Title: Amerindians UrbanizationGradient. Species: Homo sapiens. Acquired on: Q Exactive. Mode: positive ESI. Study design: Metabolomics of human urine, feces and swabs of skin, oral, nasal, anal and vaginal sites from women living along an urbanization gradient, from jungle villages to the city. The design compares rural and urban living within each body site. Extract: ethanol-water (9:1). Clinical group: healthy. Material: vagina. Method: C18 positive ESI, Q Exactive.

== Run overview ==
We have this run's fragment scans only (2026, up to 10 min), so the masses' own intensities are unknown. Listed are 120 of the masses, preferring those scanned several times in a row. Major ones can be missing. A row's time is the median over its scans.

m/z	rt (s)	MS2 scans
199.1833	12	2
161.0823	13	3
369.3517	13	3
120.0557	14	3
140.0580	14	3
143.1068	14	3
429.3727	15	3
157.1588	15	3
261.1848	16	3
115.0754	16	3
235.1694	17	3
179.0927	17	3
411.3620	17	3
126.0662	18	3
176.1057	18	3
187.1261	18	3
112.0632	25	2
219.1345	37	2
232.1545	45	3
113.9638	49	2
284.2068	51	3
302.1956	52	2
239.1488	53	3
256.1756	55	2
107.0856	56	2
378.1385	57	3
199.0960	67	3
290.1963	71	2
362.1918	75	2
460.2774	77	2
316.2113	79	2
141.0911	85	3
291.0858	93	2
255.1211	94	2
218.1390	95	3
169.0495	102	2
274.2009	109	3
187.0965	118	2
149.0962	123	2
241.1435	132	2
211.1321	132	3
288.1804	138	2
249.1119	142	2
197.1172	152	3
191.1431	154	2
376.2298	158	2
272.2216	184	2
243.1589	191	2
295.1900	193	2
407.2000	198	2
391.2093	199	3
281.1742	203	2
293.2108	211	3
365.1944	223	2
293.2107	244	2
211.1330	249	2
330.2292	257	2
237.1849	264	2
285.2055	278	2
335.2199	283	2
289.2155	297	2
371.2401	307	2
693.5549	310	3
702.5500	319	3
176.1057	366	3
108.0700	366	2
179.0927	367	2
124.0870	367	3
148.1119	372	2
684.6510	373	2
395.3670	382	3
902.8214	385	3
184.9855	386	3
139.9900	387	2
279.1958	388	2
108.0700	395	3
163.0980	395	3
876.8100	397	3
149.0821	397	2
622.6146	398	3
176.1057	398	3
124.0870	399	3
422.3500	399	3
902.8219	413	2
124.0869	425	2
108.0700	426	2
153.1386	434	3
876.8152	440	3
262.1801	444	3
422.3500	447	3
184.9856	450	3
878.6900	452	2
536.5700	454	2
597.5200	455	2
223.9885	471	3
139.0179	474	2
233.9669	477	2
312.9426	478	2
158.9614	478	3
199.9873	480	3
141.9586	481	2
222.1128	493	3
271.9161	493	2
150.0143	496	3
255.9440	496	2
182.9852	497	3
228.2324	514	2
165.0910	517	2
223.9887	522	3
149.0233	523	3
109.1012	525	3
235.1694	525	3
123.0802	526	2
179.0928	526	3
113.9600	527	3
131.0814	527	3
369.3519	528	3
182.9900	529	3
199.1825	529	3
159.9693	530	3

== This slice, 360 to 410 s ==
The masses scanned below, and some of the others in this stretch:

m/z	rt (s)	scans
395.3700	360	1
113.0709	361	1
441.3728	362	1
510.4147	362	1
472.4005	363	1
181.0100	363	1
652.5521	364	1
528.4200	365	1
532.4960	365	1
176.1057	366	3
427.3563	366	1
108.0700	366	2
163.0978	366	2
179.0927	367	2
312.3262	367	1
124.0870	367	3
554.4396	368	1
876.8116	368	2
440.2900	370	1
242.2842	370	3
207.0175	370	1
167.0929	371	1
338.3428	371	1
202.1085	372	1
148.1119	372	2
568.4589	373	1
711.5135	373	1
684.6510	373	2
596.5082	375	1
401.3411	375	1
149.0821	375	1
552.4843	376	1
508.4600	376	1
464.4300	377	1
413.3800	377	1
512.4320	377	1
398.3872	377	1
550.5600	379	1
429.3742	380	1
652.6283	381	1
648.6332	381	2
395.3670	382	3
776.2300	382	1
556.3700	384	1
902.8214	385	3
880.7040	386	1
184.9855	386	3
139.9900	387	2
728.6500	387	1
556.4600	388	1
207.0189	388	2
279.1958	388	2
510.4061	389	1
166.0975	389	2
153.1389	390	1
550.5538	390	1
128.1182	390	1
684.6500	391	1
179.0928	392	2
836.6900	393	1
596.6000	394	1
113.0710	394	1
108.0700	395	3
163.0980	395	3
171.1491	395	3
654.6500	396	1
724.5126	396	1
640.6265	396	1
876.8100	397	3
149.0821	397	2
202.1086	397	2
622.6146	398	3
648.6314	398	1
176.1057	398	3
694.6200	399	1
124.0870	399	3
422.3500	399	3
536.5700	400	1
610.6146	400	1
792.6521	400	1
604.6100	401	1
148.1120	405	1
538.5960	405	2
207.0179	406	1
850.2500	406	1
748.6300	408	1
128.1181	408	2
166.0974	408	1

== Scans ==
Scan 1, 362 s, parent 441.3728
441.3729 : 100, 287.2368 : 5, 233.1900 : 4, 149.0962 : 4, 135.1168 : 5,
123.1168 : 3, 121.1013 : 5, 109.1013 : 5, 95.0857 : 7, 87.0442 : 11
Ion C30H49O2+, likely [M+H]+ of C30H48O2; structure open. Confidence 0.97. Class: Prenol lipids.
Peak formulas, by exact mass: m/z 441.3729 C30H49O2+ (precursor) | m/z 287.2368 C20H31O+ | m/z 233.1900 C16H25O+ | m/z 149.0962 C10H13O+ | m/z 135.1168 C10H15+ | m/z 123.1168 C9H15+ | m/z 109.1013 C8H13+ | m/z 95.0857 C7H11+ | m/z 87.0442 C4H7O2+
Ranked candidates for C30H48O2 [M+H]+: 11-oxo-beta-amyrin, CC1(C)CCC2(C)CCC3(C)C(=CC(=O)C4C5(C)CCC(O)C(C)(C)C5CCC43C)C2C1 (28%) | 11-oxo-alpha-amyrin, CC1CCC2(C)CCC3(C)C(=CC(=O)C4C5(C)CCC(O)C(C)(C)C5CCC43C)C2C1C (17%) | other (55%)

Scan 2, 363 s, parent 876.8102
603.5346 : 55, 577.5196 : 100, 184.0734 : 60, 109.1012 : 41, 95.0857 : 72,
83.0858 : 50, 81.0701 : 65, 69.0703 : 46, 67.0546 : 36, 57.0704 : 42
Low-mass fragments fit 109.1012 C8H13+, 95.0857 C7H11+, 83.0858 C6H11+, 81.0701 C6H9+, 69.0703 C5H9+, 67.0546 C5H7+, 57.0704 C4H9+.

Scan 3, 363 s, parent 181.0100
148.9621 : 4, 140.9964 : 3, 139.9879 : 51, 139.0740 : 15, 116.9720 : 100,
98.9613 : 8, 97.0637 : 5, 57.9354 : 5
Reads as inorganic or metal-containing ion. This scan alone may not settle the call. Confidence 0.77.

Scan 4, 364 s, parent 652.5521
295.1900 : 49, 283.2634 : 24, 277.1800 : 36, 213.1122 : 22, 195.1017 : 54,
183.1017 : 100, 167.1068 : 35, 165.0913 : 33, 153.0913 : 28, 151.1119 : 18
Tentative composition C39H74NO6+. Confidence 0.56.
Peak formulas, by exact mass: m/z 295.1900 C17H27O4+ | m/z 283.2634 C18H35O2+ | m/z 277.1800 C17H25O3+ | m/z 213.1122 C11H17O4+ | m/z 195.1017 C11H15O3+ | m/z 183.1017 C10H15O3+ | m/z 167.1068 C10H15O2+ | m/z 165.0913 C10H13O2+ | m/z 153.0913 C9H13O2+ | m/z 151.1119 C10H15O+

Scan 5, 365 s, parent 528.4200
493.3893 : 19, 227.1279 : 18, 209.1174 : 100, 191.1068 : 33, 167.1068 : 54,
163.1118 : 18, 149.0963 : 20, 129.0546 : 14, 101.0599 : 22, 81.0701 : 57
Low-mass fragments fit 81.0701 C6H9+.

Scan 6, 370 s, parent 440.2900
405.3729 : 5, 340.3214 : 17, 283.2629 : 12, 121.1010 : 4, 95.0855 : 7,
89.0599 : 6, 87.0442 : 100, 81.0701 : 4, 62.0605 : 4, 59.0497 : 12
Low-mass fragments fit 95.0855 C7H11+, 89.0599 C4H9O2+, 87.0442 C4H7O2+, 59.0497 C3H7O+. Tentative formulas, best first: C24H43NO4P+ 0.19.

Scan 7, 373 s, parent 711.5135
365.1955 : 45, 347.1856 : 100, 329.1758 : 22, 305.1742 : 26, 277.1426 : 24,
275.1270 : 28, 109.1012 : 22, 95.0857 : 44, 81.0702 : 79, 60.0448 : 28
Low-mass fragments fit 109.1012 C8H13+, 95.0857 C7H11+, 81.0702 C6H9+, 60.0448 C2H6NO+.

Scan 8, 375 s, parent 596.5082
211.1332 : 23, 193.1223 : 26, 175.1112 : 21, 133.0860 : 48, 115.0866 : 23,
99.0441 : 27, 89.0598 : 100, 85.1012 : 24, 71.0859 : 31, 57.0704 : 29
Tentative composition C32H70NO8+. Confidence 0.56.
Peak formulas, by exact mass: m/z 211.1332 C12H19O3+ | m/z 193.1223 C12H17O2+ | m/z 175.1112 C12H15O+ | m/z 99.0441 C5H7O2+ | m/z 85.1012 C6H13+ | m/z 71.0859 C5H11+ | m/z 57.0704 C4H9+
Ranked candidates for C32H66O8 [M+NH4]+: CCCCCCCCCCCCCCCCCCOCCOCCOCCOCCOCCOCCOCCO (39%) | CCCCCCCCCCOCCOCCOCCOCCOCCOCCOCCOCCCCCCCC (6%) | other (55%)

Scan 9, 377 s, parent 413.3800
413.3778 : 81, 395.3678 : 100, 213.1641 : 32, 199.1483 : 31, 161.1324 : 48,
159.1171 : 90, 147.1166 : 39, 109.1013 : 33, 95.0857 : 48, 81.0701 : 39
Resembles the [M+H-H2O]+ spectrum of 7alpha-Hydroxycholesterol (CC(C)CCCC(C)C1CCC2C3C(O)C=C4CC(O)CCC4(C)C3CCC12C, m/z 385.3465); the precursor differs by +C2H4. Ion formula C29H49O+.
Peak formulas, by exact mass: m/z 413.3778 C29H49O+ (precursor) | m/z 395.3678 C29H47+ (H2O lost) | m/z 213.1641 C16H21+ | m/z 199.1483 C15H19+ | m/z 161.1324 C12H17+ | m/z 159.1171 C12H15+ | m/z 147.1166 C11H15+ | m/z 109.1013 C8H13+ | m/z 95.0857 C7H11+ | m/z 81.0701 C6H9+

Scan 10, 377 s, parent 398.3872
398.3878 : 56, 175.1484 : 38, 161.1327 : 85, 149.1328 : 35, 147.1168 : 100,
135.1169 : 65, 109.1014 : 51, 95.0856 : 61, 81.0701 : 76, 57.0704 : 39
Low-mass fragments fit 161.1327 C12H17+, 149.1328 C11H17+, 147.1168 C11H15+, 135.1169 C10H15+, 109.1014 C8H13+, 95.0856 C7H11+, 81.0701 C6H9+, 57.0704 C4H9+.

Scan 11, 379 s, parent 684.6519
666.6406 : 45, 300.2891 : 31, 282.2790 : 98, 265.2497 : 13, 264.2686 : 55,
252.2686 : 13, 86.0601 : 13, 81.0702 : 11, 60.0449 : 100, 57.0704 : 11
Ion C42H86NO5+, likely [M+H]+ of C42H85NO5; structure open. Confidence 0.99. Class: Sphingolipids.
Peak formulas, by exact mass: m/z 666.6406 C42H84NO4+ (H2O lost) | m/z 300.2891 C18H38NO2+ | m/z 282.2790 C18H36NO+ | m/z 264.2686 C18H34N+ | m/z 252.2686 C17H34N+ | m/z 86.0601 C4H8NO+ | m/z 81.0702 C6H9+ | m/z 60.0449 C2H6NO+ | m/z 57.0704 C4H9+

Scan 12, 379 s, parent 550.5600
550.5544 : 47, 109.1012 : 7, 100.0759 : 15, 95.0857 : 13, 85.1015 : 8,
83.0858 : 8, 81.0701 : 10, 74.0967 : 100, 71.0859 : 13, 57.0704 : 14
Ion formula C36H72NO2+; adduct and structure open. Confidence 0.96.
Peak formulas, by exact mass: m/z 550.5544 C36H72NO2+ (precursor) | m/z 109.1012 C8H13+ | m/z 100.0759 C5H10NO+ | m/z 95.0857 C7H11+ | m/z 85.1015 C6H13+ | m/z 83.0858 C6H11+ | m/z 81.0701 C6H9+ | m/z 74.0967 C4H12N+ | m/z 71.0859 C5H11+ | m/z 57.0704 C4H9+

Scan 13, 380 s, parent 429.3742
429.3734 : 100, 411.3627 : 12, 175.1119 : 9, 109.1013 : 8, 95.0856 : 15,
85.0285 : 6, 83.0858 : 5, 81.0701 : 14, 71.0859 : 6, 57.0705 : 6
Level 3: related to the [M+H-H2O]+ ion of cholestan-6-oxo-3,5-diol (LMST01010126), CC(C)CCCC(C)C1CCC2C3CC(=O)C4(O)CC(O)CCC4(C)C3CCC12C, with +C2H4 (+28.0313 Da). Ion formula C29H49O2+. Treat the relationship as a lead only.
Peak formulas, by exact mass: m/z 429.3734 C29H49O2+ (precursor) | m/z 411.3627 C29H47O+ (H2O lost) | m/z 175.1119 C12H15O+ | m/z 109.1013 C8H13+ | m/z 95.0856 C7H11+ | m/z 83.0858 C6H11+ | m/z 81.0701 C6H9+ | m/z 71.0859 C5H11+ | m/z 57.0705 C4H9+

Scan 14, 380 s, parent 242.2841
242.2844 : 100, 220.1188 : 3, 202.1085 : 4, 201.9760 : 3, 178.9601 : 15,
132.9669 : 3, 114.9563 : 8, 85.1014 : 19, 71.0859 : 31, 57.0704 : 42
Ion formula C16H36N+; adduct and structure open. Confidence 1.00. Class: Organonitrogen compounds.
Peak formulas, by exact mass: m/z 242.2844 C16H36N+ (precursor) | m/z 85.1014 C6H13+ | m/z 71.0859 C5H11+ | m/z 57.0704 C4H9+

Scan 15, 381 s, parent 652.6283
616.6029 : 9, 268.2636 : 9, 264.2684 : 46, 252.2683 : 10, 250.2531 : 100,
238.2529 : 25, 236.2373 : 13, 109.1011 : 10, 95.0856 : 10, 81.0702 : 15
Tentative composition C41H82NO4+. Another ion of the same compound would help confirm this. Confidence 0.50.
Peak formulas, by exact mass: m/z 616.6029 C41H78NO2+ (2 H2O lost) | m/z 268.2636 C17H34NO+ | m/z 264.2684 C18H34N+ | m/z 252.2683 C17H34N+ | m/z 250.2531 C17H32N+ | m/z 238.2529 C16H32N+ | m/z 236.2373 C16H30N+ | m/z 109.1011 C8H13+ | m/z 95.0856 C7H11+ | m/z 81.0702 C6H9+

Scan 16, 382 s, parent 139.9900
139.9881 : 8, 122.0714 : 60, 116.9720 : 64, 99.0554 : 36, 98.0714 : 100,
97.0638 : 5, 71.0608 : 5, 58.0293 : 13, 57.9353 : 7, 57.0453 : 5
No confident match or formula.

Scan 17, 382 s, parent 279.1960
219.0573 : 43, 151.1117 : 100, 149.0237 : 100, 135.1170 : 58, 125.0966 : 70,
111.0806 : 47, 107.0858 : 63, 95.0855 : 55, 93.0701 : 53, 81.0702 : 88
Ion formula C17H27O3+; adduct and structure open. Confidence 1.00.
Peak formulas, by exact mass: m/z 151.1117 C10H15O+ | m/z 135.1170 C10H15+ | m/z 111.0806 C7H11O+ | m/z 107.0858 C8H11+ | m/z 95.0855 C7H11+ | m/z 93.0701 C7H9+ | m/z 81.0702 C6H9+

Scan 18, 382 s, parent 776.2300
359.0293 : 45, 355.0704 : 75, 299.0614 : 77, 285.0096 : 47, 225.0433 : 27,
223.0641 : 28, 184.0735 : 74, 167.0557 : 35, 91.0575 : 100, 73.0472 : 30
Reads as siloxane background ion. Confidence 0.95.

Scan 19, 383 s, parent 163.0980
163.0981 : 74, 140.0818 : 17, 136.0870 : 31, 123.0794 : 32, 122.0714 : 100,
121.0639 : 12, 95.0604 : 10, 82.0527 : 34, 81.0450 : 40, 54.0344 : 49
Ion formula C8H11N4+; adduct and structure open. Confidence 1.00.
Peak formulas, by exact mass: m/z 163.0981 C8H11N4+ (precursor) | m/z 136.0870 C7H10N3+ (HCN lost) | m/z 122.0714 C6H8N3+ (C2H3N lost) | m/z 121.0639 C6H7N3+• | m/z 95.0604 C5H7N2+ (C3H4N2 lost) | m/z 81.0450 C4H5N2+ (C4H6N2 lost) | m/z 54.0344 C3H4N+

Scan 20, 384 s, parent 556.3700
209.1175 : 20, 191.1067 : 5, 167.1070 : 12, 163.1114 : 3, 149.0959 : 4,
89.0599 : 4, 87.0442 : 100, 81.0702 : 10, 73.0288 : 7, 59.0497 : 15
Tentative composition C26H54NO11+. This spectrum alone may not be enough to confirm it. Confidence 0.58.
Peak formulas, by exact mass: m/z 209.1175 C12H17O3+ | m/z 191.1067 C12H15O2+ | m/z 167.1070 C10H15O2+ | m/z 89.0599 C4H9O2+ | m/z 87.0442 C4H7O2+ | m/z 81.0702 C6H9+ | m/z 73.0288 C3H5O2+ | m/z 59.0497 C3H7O+
Ranked candidates for C26H50O11 [M+NH4]+: CCCCCCCCCC(=O)OCCOCCOCCOCCOCCOCCOCCOCC(=O)O (29%) | other (71%)

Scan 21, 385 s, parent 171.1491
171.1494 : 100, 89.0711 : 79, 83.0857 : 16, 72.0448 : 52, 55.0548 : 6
Ion C9H19N2O+, likely [M+H]+ of C9H18N2O; structure open. Confidence 0.91.
Peak formulas, by exact mass: m/z 171.1494 C9H19N2O+ (precursor) | m/z 89.0711 C3H9N2O+ (C6H10 lost) | m/z 83.0857 C6H11+ (C3H8N2O lost) | m/z 72.0448 C3H6NO+ (C6H13N lost) | m/z 55.0548 C4H7+
Ranked candidates for C9H18N2O [M+H]+: 3-Cyclohexyl-1,1-dimethylurea, CN(C)C(=O)NC1CCCCC1 (28%) | other (72%)

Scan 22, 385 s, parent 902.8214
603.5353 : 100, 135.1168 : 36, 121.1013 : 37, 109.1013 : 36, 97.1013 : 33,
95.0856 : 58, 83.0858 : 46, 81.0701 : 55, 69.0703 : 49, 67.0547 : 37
Lipid: TG 54:3 (C57H104O6, [M+NH4]+).
Peak formulas, by exact mass: m/z 603.5353 C39H71O4+ | m/z 135.1168 C10H15+ | m/z 109.1013 C8H13+ | m/z 97.1013 C7H13+ | m/z 95.0856 C7H11+ | m/z 83.0858 C6H11+ | m/z 81.0701 C6H9+ | m/z 69.0703 C5H9+ | m/z 67.0547 C5H7+

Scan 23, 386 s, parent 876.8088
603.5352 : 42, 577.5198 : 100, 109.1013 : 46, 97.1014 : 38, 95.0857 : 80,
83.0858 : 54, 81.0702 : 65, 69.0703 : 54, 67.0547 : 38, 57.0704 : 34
Ion C55H106NO6+, likely [M+NH4]+ of C55H102O6; structure open. Confidence 0.99. Class: Glycerolipids.
Peak formulas, by exact mass: m/z 603.5352 C39H71O4+ | m/z 577.5198 C37H69O4+ | m/z 109.1013 C8H13+ | m/z 97.1014 C7H13+ | m/z 95.0857 C7H11+ | m/z 83.0858 C6H11+ | m/z 81.0702 C6H9+ | m/z 69.0703 C5H9+ | m/z 67.0547 C5H7+ | m/z 57.0704 C4H9+

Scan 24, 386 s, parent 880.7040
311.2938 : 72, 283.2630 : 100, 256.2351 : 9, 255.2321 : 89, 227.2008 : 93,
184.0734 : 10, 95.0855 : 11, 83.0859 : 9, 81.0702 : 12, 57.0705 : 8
[M+NH4]+ of C48H94O12; a weak lead is CCCCCCCCCCCCCCCCCC(=O)OCCOCCOCCOCCOCCOCCOCCOCCOCCOC(=O)CCCCCCCCCCC or something close to it. Confidence 0.52.
Peak formulas, by exact mass: m/z 311.2938 C20H39O2+ | m/z 283.2630 C18H35O2+ | m/z 255.2321 C16H31O2+ | m/z 227.2008 C14H27O2+ | m/z 95.0855 C7H11+ | m/z 83.0859 C6H11+ | m/z 81.0702 C6H9+ | m/z 57.0705 C4H9+

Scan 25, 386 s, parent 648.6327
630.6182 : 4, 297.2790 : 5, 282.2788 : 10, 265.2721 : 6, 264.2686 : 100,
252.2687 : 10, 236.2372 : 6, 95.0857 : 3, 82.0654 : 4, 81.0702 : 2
[M+H]+ of Cer 18:1;O2/24:1, C42H81NO3 (rule-based lipid annotation). Double-bond positions are not determined.
Peak formulas, by exact mass: m/z 297.2790 C19H37O2+ | m/z 282.2788 C18H36NO+ | m/z 264.2686 C18H34N+ | m/z 252.2687 C17H34N+ | m/z 236.2372 C16H30N+ | m/z 82.0654 C5H8N+

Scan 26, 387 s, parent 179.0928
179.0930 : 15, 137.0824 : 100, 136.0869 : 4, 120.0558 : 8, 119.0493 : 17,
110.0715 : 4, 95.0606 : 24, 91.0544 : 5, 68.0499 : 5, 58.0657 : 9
Ion formula C8H11N4O+; adduct and structure open. Confidence 0.99.
Peak formulas, by exact mass: m/z 179.0930 C8H11N4O+ (precursor) | m/z 137.0824 C6H9N4+ (C2H2O lost) | m/z 136.0869 C7H10N3+ (HNCO lost) | m/z 120.0558 C6H6N3+ (C2H5NO lost) | m/z 110.0715 C5H8N3+ (C3H3NO lost) | m/z 95.0606 C5H7N2+ (C3H4N2O lost) | m/z 68.0499 C4H6N+ | m/z 58.0657 C3H8N+

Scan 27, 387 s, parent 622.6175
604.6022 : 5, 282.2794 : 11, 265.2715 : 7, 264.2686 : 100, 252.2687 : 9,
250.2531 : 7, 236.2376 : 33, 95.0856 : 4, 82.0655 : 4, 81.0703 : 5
Ion C40H80NO3+, likely [M+H]+ of C40H79NO3; structure open. Confidence 0.97. Class: Sphingolipids.
Peak formulas, by exact mass: m/z 604.6022 C40H78NO2+ (H2O lost) | m/z 282.2794 C18H36NO+ | m/z 264.2686 C18H34N+ | m/z 252.2687 C17H34N+ | m/z 250.2531 C17H32N+ | m/z 236.2376 C16H30N+ | m/z 95.0856 C7H11+ | m/z 82.0655 C5H8N+ | m/z 81.0703 C6H9+

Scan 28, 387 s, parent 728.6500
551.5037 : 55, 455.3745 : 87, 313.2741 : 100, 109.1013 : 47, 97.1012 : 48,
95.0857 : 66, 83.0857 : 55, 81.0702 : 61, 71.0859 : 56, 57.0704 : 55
Low-mass fragments fit 109.1013 C8H13+, 97.1012 C7H13+, 95.0857 C7H11+, 83.0857 C6H11+, 81.0702 C6H9+, 71.0859 C5H11+, 57.0704 C4H9+. Tentative formulas, best first: C47H86NO4+ 0.29.

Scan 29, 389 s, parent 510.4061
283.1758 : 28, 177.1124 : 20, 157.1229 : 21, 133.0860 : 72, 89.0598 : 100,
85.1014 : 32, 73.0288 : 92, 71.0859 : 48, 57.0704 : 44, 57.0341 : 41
Low-mass fragments fit 89.0598 C4H9O2+, 85.1014 C6H13+, 73.0288 C3H5O2+, 71.0859 C5H11+, 57.0704 C4H9+, 57.0341 C3H5O+.

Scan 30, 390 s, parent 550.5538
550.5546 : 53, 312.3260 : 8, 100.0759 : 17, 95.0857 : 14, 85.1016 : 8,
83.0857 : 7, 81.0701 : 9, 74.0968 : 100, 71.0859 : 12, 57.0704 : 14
Ion formula C36H72NO2+; adduct and structure open. Confidence 0.96.
Peak formulas, by exact mass: m/z 550.5546 C36H72NO2+ (precursor) | m/z 312.3260 C20H42NO+ | m/z 100.0759 C5H10NO+ | m/z 95.0857 C7H11+ | m/z 85.1016 C6H13+ | m/z 83.0857 C6H11+ | m/z 81.0701 C6H9+ | m/z 74.0968 C4H12N+ | m/z 71.0859 C5H11+ | m/z 57.0704 C4H9+

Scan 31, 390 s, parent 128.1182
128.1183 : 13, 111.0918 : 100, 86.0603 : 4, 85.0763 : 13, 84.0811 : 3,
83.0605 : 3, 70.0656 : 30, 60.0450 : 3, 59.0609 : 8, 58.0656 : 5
Ion formula C6H14N3+; adduct and structure open. Confidence 1.00.
Peak formulas, by exact mass: m/z 128.1183 C6H14N3+ (precursor) | m/z 111.0918 C6H11N2+ (NH3 lost) | m/z 85.0763 C4H9N2+ (C2H5N lost) | m/z 70.0656 C4H8N+ (C2H6N2 lost) | m/z 59.0609 C2H7N2+ (C4H7N lost) | m/z 58.0656 C3H8N+ (C3H6N2 lost)
Ranked candidates for C6H13N3 [M+H]+: 2-(2-methyl-4,5-dihydroimidazol-1-yl)ethanamine, CC1=NCCN1CCN (10%) | other (90%)

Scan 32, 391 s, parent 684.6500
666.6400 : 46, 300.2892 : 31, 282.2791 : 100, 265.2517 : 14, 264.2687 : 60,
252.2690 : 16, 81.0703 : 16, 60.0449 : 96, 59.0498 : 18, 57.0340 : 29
Ion formula C42H86NO5+; adduct and structure open. Another ion of the same compound would help confirm this. Confidence 0.94.
Peak formulas, by exact mass: m/z 666.6400 C42H84NO4+ (H2O lost) | m/z 300.2892 C18H38NO2+ | m/z 282.2791 C18H36NO+ | m/z 265.2517 C18H33O+ | m/z 264.2687 C18H34N+ | m/z 252.2690 C17H34N+ | m/z 81.0703 C6H9+ | m/z 60.0449 C2H6NO+ | m/z 59.0498 C3H7O+ | m/z 57.0340 C3H5O+

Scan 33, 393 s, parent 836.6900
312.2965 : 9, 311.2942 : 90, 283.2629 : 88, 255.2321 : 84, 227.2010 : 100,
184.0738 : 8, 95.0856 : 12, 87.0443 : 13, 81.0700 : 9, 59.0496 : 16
Tentative composition C46H94NO11+. Confidence 0.64.
Peak formulas, by exact mass: m/z 311.2942 C20H39O2+ | m/z 283.2629 C18H35O2+ | m/z 255.2321 C16H31O2+ | m/z 227.2010 C14H27O2+ | m/z 95.0856 C7H11+ | m/z 87.0443 C4H7O2+ | m/z 81.0700 C6H9+ | m/z 59.0496 C3H7O+
Ranked candidates for C46H90O11 [M+NH4]+: CCCCCCCCCCCCCCCCCC(=O)OCCOCCOCCOCCOCCOCCOCCOCCOC(=O)CCCCCCCCCCC (51%) | other (49%)

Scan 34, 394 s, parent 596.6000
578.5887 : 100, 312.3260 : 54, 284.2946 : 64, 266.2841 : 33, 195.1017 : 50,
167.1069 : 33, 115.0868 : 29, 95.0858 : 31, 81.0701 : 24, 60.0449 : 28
Likely the lipid Cer 38:0;O2 (C38H77NO3, [M+H]+). Confidence 0.79.
Peak formulas, by exact mass: m/z 578.5887 C38H76NO2+ (H2O lost) | m/z 312.3260 C20H42NO+ | m/z 284.2946 C18H38NO+ | m/z 266.2841 C18H36N+ | m/z 167.1069 C10H15O2+ | m/z 95.0858 C7H11+ | m/z 81.0701 C6H9+ | m/z 60.0449 C2H6NO+

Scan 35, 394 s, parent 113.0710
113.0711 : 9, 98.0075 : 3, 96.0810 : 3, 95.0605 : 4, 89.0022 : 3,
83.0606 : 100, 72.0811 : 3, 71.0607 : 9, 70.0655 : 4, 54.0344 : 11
Ion formula C5H9N2O+; adduct and structure open. Confidence 1.00.
Peak formulas, by exact mass: m/z 113.0711 C5H9N2O+ (precursor) | m/z 83.0606 C4H7N2+ (CH2O lost) | m/z 71.0607 C3H7N2+ (C2H2O lost) | m/z 70.0655 C4H8N+ (HNCO lost) | m/z 54.0344 C3H4N+ (C2H5NO lost)
Ranked candidates for C5H8N2O [M+H]+: 2H-pyrimidin-1-ylmethanol, OCN1C=CC=NC1 (24%) | N#CCCN1COC1 (in silico) (3%) | other (73%)

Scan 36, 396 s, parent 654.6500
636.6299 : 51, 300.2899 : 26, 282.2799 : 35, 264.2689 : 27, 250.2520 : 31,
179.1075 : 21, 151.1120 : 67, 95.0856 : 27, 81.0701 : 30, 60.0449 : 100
Low-mass fragments fit 95.0856 C7H11+, 81.0701 C6H9+, 60.0449 C2H6NO+.

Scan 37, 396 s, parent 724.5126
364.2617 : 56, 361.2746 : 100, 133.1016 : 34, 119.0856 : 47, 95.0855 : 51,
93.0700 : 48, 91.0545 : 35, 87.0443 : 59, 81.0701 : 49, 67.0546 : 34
Low-mass fragments fit 119.0856 C9H11+, 95.0855 C7H11+, 93.0700 C7H9+, 91.0545 C7H7+, 87.0443 C4H7O2+, 81.0701 C6H9+, 67.0546 C5H7+. Tentative formulas, best first: C37H75NO10P+ 0.33.

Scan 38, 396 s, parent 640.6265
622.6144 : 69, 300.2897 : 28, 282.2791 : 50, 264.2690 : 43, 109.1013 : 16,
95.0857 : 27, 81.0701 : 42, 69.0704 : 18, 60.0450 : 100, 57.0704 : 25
A weak lead: Cer 40:0;O3, C40H81NO4, [M+H]+. Confidence 0.61.
Peak formulas, by exact mass: m/z 622.6144 C40H80NO3+ (H2O lost) | m/z 300.2897 C18H38NO2+ | m/z 282.2791 C18H36NO+ | m/z 264.2690 C18H34N+ | m/z 109.1013 C8H13+ | m/z 95.0857 C7H11+ | m/z 81.0701 C6H9+ | m/z 69.0704 C5H9+ | m/z 60.0450 C2H6NO+ | m/z 57.0704 C4H9+

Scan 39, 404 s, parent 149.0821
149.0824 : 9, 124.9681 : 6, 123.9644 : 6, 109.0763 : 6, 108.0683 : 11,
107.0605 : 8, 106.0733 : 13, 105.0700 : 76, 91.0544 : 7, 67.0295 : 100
Ion formula C7H9N4+; adduct and structure open. Confidence 1.00.
Peak formulas, by exact mass: m/z 149.0824 C7H9N4+ (precursor) | m/z 109.0763 C6H9N2+ (CN2 lost) | m/z 108.0683 C6H8N2+• | m/z 107.0605 C6H7N2+ (CH2N2 lost) | m/z 67.0295 C3H3N2+ (C4H6N2 lost)
Ranked candidates for C7H8N4 [M+H]+: (2,6-dimethylpyrimidin-4-yl)cyanamide, Cc1cc(NC#N)nc(C)n1 (44%) | (4,6-Dimethylpyrimidin-2-yl)cyanamide, Cc1cc(C)nc(NC#N)n1 (12%) | 5,7-dimethyl-[1,2,4]triazolo[1,5-a]pyrimidine, Cc1cc(C)n2ncnc2n1 (9%) | other (35%)

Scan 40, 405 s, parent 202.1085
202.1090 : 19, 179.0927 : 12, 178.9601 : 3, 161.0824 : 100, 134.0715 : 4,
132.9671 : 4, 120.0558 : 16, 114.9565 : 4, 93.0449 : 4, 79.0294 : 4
Ion formula C10H12N5+; adduct and structure open. Confidence 1.00.
Peak formulas, by exact mass: m/z 202.1090 C10H12N5+ (precursor) | m/z 161.0824 C8H9N4+ (C2H3N lost) | m/z 120.0558 C6H6N3+ (C4H6N2 lost) | m/z 93.0449 C5H5N2+

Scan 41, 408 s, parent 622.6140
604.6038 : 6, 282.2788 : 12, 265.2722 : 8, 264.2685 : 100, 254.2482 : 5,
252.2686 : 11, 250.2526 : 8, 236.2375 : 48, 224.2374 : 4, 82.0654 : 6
Elutes with scan 38, and the two masses fit one molecule, C40H81NO4, as [M+H]+ there and [M+H-H2O]+ here. From this scan alone: [M+H]+ of Cer 40:1;O2, C40H79NO3 (rule-based lipid annotation).
Peak formulas, by exact mass: m/z 604.6038 C40H78NO2+ (H2O lost) | m/z 282.2788 C18H36NO+ | m/z 264.2685 C18H34N+ | m/z 254.2482 C16H32NO+ | m/z 252.2686 C17H34N+ | m/z 250.2526 C17H32N+ | m/z 236.2375 C16H30N+ | m/z 224.2374 C15H30N+ | m/z 82.0654 C5H8N+

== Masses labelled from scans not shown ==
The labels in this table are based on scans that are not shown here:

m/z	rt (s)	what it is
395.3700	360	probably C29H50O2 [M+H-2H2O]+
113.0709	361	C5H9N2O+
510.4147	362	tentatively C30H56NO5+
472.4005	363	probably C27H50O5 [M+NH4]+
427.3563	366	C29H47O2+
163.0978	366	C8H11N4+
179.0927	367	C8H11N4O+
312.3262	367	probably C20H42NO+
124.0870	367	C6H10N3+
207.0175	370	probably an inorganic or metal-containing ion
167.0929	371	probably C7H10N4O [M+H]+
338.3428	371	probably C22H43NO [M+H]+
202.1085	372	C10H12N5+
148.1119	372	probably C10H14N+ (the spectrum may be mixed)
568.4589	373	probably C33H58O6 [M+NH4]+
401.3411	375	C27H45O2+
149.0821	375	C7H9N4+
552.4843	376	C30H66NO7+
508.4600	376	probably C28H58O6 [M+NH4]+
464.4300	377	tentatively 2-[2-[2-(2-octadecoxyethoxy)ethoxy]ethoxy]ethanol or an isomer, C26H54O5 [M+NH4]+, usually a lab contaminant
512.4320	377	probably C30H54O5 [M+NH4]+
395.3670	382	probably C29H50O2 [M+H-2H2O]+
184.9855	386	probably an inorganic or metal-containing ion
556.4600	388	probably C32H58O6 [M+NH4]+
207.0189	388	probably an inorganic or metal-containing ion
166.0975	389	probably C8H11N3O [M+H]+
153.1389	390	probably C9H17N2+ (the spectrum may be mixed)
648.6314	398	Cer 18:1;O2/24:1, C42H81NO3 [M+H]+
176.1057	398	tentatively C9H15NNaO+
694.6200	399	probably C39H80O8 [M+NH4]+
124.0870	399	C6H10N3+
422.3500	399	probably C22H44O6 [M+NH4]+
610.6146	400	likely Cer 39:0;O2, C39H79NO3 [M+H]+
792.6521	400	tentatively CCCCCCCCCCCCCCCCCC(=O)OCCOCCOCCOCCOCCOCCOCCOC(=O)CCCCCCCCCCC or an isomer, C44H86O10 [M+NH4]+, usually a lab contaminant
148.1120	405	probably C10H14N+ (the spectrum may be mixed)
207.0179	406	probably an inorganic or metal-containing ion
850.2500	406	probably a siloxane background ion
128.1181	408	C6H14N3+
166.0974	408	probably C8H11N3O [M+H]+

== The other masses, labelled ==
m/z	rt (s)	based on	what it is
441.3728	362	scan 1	probably C30H48O2 [M+H]+
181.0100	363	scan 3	probably an inorganic or metal-containing ion
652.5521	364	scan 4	tentatively C39H74NO6+
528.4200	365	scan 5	no label
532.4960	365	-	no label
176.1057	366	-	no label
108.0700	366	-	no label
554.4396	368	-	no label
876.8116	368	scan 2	no label
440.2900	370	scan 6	no label
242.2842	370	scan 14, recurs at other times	C16H36N+ (perhaps background, or a peak's tail)
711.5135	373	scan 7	no label
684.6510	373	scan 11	probably C42H85NO5 [M+H]+
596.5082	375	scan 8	tentatively C32H70NO8+
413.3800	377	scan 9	C29H49O+
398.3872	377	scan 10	no label
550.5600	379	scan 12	C36H72NO2+
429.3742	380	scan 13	C29H49O2+
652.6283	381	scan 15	tentatively C41H82NO4+
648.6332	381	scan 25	Cer 18:1;O2/24:1, C42H81NO3 [M+H]+
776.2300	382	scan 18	probably a siloxane background ion
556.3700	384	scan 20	tentatively C26H54NO11+
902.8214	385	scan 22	TG 54:3, C57H104O6 [M+NH4]+
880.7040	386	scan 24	tentatively CCCCCCCCCCCCCCCCCC(=O)OCCOCCOCCOCCOCCOCCOCCOCCOCCOC(=O)CCCCCCCCCCC or an isomer, C48H94O12 [M+NH4]+, usually a lab contaminant
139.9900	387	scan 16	no label
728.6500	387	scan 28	no label
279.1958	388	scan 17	C17H27O3+
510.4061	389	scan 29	no label
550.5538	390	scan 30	C36H72NO2+
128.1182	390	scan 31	C6H14N3+
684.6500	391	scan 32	probably C42H86NO5+
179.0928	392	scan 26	C8H11N4O+
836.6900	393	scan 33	tentatively C46H94NO11+
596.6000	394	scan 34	likely Cer 38:0;O2, C38H77NO3 [M+H]+
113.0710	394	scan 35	C5H9N2O+
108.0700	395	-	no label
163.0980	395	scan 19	C8H11N4+
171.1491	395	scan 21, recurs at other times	probably C9H18N2O [M+H]+ (perhaps background, or a peak's tail)
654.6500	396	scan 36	no label
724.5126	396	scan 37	no label
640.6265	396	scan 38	tentatively Cer 40:0;O3, C40H81NO4 [M+H]+
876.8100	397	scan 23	probably C55H102O6 [M+NH4]+
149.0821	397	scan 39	C7H9N4+
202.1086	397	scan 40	C10H12N5+
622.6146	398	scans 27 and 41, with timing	Cer 40:1;O2, C40H79NO3 [M+H]+, though it may just be [M+H-H2O]+ of the molecule that gives 640.6265 (tentatively Cer 40:0;O3)
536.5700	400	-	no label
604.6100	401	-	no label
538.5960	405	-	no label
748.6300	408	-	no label